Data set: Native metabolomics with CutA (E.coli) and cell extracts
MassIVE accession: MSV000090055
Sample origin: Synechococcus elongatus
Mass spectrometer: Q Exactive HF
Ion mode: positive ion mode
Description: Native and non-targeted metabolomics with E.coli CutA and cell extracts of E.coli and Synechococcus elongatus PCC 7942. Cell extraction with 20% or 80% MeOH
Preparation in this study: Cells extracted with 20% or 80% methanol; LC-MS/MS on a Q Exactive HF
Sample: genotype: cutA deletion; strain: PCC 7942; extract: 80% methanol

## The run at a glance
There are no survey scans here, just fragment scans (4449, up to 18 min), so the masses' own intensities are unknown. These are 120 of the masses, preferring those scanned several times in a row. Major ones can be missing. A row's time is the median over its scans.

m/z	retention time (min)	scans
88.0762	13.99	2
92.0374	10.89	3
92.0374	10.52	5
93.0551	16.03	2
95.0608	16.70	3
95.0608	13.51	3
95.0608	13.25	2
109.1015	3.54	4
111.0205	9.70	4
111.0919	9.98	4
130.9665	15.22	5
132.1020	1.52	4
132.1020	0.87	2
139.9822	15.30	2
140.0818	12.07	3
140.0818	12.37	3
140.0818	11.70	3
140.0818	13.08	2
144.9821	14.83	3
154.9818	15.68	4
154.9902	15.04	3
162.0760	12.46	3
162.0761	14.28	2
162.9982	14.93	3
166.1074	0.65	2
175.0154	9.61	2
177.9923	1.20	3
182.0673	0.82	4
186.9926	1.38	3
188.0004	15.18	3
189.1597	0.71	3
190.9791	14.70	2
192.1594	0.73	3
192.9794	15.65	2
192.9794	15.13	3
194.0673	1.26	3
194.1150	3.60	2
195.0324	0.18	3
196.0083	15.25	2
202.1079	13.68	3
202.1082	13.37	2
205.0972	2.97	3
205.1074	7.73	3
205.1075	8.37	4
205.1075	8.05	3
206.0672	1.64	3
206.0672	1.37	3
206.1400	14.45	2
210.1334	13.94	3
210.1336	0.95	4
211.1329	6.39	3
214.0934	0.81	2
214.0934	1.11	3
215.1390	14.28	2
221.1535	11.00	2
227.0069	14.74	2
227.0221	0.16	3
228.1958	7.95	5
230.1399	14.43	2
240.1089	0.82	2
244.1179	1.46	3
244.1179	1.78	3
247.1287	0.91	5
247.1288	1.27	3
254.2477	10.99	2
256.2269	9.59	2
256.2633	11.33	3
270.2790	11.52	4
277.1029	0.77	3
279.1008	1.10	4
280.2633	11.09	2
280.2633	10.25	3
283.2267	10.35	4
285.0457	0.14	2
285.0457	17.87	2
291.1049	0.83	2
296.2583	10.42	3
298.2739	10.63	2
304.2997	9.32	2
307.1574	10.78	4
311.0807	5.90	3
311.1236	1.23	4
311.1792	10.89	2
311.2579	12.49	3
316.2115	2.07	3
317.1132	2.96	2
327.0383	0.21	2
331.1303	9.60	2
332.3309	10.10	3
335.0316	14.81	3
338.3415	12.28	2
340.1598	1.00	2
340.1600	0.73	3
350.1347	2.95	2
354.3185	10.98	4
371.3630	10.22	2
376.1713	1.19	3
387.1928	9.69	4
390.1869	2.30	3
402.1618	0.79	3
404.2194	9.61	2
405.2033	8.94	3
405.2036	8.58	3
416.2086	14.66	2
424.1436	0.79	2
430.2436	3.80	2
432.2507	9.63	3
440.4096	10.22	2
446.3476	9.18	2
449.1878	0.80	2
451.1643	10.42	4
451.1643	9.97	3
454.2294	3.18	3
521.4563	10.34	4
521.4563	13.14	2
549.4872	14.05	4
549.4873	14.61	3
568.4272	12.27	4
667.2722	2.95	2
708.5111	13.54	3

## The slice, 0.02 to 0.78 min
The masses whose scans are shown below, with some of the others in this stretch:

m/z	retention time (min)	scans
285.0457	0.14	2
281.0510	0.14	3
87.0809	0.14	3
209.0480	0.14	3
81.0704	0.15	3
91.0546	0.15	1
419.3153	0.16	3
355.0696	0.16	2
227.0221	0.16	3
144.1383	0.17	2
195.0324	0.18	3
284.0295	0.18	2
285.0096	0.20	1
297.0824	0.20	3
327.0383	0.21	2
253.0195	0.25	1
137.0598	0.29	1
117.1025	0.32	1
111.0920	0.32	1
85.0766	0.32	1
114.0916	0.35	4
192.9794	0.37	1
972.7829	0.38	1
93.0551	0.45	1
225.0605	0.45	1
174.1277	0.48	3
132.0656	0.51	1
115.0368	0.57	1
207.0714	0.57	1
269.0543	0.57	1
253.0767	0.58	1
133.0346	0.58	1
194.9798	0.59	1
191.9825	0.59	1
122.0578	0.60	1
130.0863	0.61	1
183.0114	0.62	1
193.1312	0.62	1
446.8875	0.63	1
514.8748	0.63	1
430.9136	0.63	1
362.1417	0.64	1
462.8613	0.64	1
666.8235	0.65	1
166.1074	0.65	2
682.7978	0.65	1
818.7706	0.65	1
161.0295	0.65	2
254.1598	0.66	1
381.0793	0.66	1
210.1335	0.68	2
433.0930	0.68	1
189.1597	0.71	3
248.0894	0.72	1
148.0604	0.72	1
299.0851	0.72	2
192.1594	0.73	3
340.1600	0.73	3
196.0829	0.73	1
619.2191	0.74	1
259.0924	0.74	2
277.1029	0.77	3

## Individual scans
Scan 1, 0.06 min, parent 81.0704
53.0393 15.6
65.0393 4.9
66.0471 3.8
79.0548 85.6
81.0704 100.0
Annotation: Neutral losses: C2H4 to 53.0393. Low-mass fragments fit 79.0548 C6H7+.

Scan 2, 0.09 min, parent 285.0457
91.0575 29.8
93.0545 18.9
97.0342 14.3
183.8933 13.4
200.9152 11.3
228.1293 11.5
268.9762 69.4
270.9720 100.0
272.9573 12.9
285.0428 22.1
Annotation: Likely inorganic or metal-containing ion.

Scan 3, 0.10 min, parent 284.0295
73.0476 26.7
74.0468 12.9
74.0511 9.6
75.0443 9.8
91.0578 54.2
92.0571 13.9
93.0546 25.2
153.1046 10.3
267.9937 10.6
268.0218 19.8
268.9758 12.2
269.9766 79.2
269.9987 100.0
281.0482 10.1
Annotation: Low-mass fragments fit 93.0546 C3H9O3+, 75.0443 C3H7O2+.

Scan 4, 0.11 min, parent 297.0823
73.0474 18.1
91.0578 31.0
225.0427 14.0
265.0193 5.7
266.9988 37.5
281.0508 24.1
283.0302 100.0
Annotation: Probably not a sample metabolite as such: iron adduct ion, FeC10H25O4S+.

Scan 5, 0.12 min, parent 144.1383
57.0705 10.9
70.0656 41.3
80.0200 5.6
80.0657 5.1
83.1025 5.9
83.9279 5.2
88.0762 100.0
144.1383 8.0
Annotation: Likely Valnoctamide, CCC(C)C(CC)C(N)=O or a close isomer (C8H17NO, [M+H]+). Likely class: Fatty Acyls.
Possible structures for C8H17NO [M+H]+ (probability):
Valnoctamide, CCC(C)C(CC)C(N)=O (30%)
1-tert-butylpyrrolidin-3-ol, CC(C)(C)N1CCC(O)C1 (4%)
none of these (66%)
Annotated peaks:
57.0705 C4H9+ (C4H9NO lost)
70.0656 C4H8N+ (C4H10O lost)
88.0762 C4H10NO+ (C4H8 lost)
144.1383 C8H18NO+ precursor

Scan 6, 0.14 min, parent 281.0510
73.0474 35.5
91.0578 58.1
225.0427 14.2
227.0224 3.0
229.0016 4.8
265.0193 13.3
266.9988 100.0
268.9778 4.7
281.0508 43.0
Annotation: Likely siloxane background ion.

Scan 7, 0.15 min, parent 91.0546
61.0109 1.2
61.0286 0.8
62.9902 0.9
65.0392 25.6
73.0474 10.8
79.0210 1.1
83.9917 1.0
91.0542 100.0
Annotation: Likely siloxane background ion.

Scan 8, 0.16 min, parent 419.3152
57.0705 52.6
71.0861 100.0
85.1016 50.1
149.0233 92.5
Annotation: Low-mass fragments fit 149.0233 C8H5O3+, 85.1016 C6H13+, 71.0861 C5H11+.

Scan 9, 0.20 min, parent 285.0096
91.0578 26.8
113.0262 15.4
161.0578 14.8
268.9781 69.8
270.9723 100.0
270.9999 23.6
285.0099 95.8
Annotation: Likely inorganic or metal-containing ion.

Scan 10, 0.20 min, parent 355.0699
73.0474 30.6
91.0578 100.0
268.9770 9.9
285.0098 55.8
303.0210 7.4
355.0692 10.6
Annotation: Likely siloxane background ion.

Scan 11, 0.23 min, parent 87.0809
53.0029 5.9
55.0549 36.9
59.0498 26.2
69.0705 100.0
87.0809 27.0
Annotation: Likely formula C5H10O ([M+H]+, ion C5H11O+).
Possible structures for C5H10O [M+H]+ (probability):
Pentanal, CCCCC=O (28%)
Cyclopentanol, OC1CCCC1 (6%)
1-Penten-3-ol, C=CC(O)CC (5%)
Tetrahydropyran, C1CCOCC1 (5%)
none of these (56%)
Annotated peaks:
55.0549 C4H7+ (CH4O lost)
59.0498 C3H7O+ (C2H4 lost)
69.0705 C5H9+ (H2O lost)
87.0809 C5H11O+ precursor

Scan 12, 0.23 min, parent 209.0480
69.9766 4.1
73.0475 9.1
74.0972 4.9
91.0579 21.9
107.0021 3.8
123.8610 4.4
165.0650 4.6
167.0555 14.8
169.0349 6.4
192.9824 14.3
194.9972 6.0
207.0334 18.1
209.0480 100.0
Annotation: Likely siloxane background ion.

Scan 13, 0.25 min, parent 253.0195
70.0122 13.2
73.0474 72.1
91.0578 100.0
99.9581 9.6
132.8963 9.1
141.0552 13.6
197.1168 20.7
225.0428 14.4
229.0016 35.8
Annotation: Probably not a sample metabolite as such: iron adduct ion, FeC7H17O4S+. A better scan would help confirm this.

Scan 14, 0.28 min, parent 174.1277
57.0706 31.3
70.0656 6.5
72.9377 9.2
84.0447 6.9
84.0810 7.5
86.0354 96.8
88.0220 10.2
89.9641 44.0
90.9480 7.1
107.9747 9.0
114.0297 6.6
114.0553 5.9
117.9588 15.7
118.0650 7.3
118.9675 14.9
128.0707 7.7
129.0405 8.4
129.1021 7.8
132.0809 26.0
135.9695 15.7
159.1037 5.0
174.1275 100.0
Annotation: Likely formula C12H15N ([M+H]+, ion C12H16N+). Some main peaks are unassigned, so the spectrum may be mixed.

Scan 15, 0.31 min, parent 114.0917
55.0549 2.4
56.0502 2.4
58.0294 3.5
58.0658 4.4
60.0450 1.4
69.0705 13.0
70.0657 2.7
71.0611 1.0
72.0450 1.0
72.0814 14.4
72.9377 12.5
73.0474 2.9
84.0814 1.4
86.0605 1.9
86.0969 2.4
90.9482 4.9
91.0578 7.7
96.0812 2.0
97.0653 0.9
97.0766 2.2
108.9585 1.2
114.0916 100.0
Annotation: Likely formula C6H11NO ([M+H]+, ion C6H12NO+).
Possible structures for C6H11NO [M+H]+ (probability):
Caprolactam, OC1=NCCCCC1 (17%)
3-iminohexan-2-one, CCCC(=N)C(C)=O (6%)
none of these (77%)
Annotated peaks:
55.0549 C4H7+ (C2H5NO lost)
56.0502 C3H6N+ (C3H6O lost)
58.0294 C2H4NO+ (C4H8 lost)
58.0658 C3H8N+ (C3H4O lost)
60.0450 C2H6NO+ (C4H6 lost)
69.0705 C5H9+ (CH3NO lost)
70.0657 C4H8N+ (C2H4O lost)
72.0450 C3H6NO+ (C3H6 lost)
72.0814 C4H10N+ (C2H2O lost)
84.0814 C5H10N+ (CH2O lost)
86.0605 C4H8NO+ (C2H4 lost)
86.0969 C5H12N+ (CO lost)
96.0812 C6H10N+ (H2O lost)
97.0653 C6H9O+ (NH3 lost)
114.0916 C6H12NO+ precursor

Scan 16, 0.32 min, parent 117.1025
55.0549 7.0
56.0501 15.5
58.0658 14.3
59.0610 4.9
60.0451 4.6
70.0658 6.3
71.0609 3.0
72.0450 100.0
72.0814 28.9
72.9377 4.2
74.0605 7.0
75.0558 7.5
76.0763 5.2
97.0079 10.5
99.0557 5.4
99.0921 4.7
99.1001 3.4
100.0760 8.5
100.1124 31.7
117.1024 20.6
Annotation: Likely formula C5H12N2O ([M+H]+, ion C5H13N2O+).
Annotated peaks:
55.0549 C4H7+ (CH6N2O lost)
56.0501 C3H6N+ (C2H7NO lost)
58.0658 C3H8N+ (C2H5NO lost)
59.0610 C2H7N2+ (C3H6O lost)
60.0451 C2H6NO+ (C3H7N lost)
70.0658 C4H8N+ (CH5NO lost)
72.0450 C3H6NO+ (C2H7N lost)
72.0814 C4H10N+ (CH3NO lost)
74.0605 C3H8NO+ (C2H5N lost)
75.0558 C2H7N2O+ (C3H6 lost)
76.0763 C3H10NO+ (C2H3N lost)
99.0921 C5H11N2+ (H2O lost)
100.0760 C5H10NO+ (NH3 lost)
117.1024 C5H13N2O+ precursor

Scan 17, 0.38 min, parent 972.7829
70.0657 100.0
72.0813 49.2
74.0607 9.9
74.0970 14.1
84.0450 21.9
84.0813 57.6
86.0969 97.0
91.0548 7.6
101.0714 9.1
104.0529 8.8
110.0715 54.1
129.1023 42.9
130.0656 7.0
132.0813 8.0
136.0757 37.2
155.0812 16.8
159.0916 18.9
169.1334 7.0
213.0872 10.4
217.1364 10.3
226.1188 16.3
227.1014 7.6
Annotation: Low-mass fragments fit 169.1334 C9H17N2O+, 159.0916 C10H11N2+, 136.0757 C8H10NO+, 132.0813 C9H10N+, 130.0656 C9H8N+, 129.1023 C6H13N2O+, 110.0715 C5H8N3+, 101.0714 C4H9N2O+, 91.0548 C7H7+, 86.0969 C5H12N+, 84.0813 C5H10N+, 84.0450 C4H6NO+, 74.0970 C4H12N+, 74.0607 C3H8NO+, 72.0813 C4H10N+, 70.0657 C4H8N+.

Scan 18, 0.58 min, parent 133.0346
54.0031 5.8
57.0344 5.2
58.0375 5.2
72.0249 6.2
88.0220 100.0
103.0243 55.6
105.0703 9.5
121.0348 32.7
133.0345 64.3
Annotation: Neutral losses: CH2O to 103.0243.

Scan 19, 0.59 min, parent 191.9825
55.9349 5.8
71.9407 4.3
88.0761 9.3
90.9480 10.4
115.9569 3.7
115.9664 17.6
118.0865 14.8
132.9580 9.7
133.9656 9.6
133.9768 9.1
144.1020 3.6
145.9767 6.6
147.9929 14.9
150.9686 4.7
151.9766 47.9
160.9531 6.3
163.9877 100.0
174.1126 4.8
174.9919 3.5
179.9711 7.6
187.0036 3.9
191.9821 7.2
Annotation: Likely inorganic or metal-containing ion.

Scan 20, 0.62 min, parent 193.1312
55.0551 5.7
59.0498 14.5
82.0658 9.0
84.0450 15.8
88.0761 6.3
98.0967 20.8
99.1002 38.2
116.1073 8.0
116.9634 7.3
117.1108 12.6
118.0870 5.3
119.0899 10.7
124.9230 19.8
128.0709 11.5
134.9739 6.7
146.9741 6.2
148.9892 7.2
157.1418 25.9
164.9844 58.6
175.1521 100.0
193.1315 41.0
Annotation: The ion is C9H18N2NaO+. Another ion of the same compound would help confirm this. Some main peaks are unassigned, so the spectrum may be mixed.

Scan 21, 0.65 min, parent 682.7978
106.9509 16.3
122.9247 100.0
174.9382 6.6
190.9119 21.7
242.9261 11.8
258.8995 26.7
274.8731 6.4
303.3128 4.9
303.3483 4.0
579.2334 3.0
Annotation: Likely inorganic or metal-containing ion.

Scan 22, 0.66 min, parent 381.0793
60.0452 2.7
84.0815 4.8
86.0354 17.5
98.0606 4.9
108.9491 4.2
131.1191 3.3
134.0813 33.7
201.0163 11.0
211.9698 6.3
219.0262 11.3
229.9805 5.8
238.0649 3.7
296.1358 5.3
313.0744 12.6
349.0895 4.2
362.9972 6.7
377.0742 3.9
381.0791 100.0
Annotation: Neutral losses: C6H10O5 to 219.0262, C6H12O6 to 201.0163. Low-mass fragments fit 134.0813 C5H12NO3+, 98.0606 C5H8NO+.

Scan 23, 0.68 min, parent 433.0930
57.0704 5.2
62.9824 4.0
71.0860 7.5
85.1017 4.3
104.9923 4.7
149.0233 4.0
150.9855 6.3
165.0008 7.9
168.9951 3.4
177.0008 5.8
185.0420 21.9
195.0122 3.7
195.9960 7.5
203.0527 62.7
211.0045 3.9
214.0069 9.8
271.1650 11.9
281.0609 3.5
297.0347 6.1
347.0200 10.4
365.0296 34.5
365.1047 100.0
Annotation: Low-mass fragments fit 71.0860 C5H11+, 57.0704 C4H9+.

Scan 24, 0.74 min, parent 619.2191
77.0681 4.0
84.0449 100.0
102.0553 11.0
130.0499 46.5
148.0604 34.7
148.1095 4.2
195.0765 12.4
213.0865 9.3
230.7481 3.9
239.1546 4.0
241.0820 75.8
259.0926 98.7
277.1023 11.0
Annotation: Low-mass fragments fit 148.0604 C5H10NO4+, 130.0499 C5H8NO3+, 102.0553 C4H8NO2+, 84.0449 C4H6NO+.

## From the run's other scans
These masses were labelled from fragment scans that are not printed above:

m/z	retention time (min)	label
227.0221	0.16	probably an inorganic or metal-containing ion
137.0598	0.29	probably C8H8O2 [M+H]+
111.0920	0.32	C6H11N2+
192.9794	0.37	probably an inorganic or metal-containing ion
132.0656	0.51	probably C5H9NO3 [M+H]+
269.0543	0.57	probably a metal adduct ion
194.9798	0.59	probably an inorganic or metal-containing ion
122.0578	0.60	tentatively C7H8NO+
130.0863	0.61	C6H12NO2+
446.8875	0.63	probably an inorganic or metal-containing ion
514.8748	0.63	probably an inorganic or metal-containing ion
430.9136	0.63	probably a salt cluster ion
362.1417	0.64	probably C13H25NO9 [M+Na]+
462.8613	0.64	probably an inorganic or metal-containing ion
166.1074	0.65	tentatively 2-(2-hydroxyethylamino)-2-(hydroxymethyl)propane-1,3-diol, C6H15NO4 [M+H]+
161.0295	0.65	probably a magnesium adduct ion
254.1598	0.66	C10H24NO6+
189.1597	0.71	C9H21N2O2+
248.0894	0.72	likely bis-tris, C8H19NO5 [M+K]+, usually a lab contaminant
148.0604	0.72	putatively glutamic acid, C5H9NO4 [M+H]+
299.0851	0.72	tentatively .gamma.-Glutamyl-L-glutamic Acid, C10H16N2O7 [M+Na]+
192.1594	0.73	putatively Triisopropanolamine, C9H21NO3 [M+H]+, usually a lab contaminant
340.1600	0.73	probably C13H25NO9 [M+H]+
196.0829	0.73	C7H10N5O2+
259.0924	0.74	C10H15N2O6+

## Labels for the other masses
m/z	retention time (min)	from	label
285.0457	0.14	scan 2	probably an inorganic or metal-containing ion
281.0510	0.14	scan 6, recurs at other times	probably a siloxane background ion (perhaps background, or a peak's tail)
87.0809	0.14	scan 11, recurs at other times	probably C5H10O [M+H]+ (perhaps background, or a peak's tail)
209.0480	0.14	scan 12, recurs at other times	probably a siloxane background ion (perhaps background, or a peak's tail)
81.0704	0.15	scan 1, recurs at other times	unknown (perhaps background, or a peak's tail)
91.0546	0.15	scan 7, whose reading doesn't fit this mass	unknown
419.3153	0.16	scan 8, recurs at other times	unknown (perhaps background, or a peak's tail)
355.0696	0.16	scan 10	probably a siloxane background ion
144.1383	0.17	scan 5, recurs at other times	likely Valnoctamide or an isomer, C8H17NO [M+H]+ (perhaps background, or a peak's tail)
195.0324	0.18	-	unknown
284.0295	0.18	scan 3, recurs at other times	unknown (perhaps background, or a peak's tail)
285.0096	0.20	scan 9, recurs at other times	probably an inorganic or metal-containing ion (perhaps background, or a peak's tail)
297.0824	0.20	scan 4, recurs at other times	probably an iron adduct ion (perhaps background, or a peak's tail)
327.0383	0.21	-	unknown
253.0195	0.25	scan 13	probably an iron adduct ion
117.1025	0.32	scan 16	probably C5H12N2O [M+H]+
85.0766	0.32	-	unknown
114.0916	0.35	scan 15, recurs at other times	probably C6H11NO [M+H]+ (perhaps background, or a peak's tail)
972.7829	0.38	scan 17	unknown
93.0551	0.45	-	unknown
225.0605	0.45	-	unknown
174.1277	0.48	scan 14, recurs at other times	probably C12H15N [M+H]+ (the spectrum may be mixed) (perhaps background, or a peak's tail)
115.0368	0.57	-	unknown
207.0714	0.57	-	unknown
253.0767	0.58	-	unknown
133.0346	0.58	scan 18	unknown
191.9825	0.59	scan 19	probably an inorganic or metal-containing ion
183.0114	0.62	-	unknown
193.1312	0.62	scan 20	probably C9H18N2NaO+ (the spectrum may be mixed)
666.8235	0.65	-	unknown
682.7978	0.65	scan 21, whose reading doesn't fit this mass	unknown
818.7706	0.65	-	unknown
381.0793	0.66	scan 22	unknown
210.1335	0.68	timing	probably [M+H]+ of the molecule that gives 248.0894 (likely bis-tris), usually a lab contaminant
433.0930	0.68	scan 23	unknown
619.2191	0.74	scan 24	unknown
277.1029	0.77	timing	probably [M+H]+ of the molecule that gives 299.0851 (tentatively .gamma.-Glutamyl-L-glutamic Acid)

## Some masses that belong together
- At 0.72 min, 2 masses probably come from one molecule, likely bis-tris (C8H19NO5), usually a lab contaminant: 248.0894 [M+K]+ and 210.1335 [M+H]+.
- At 0.72 min, 2 masses probably come from one molecule, tentatively .gamma.-Glutamyl-L-glutamic Acid (C10H16N2O7): 299.0851 [M+Na]+ and 277.1029 [M+H]+.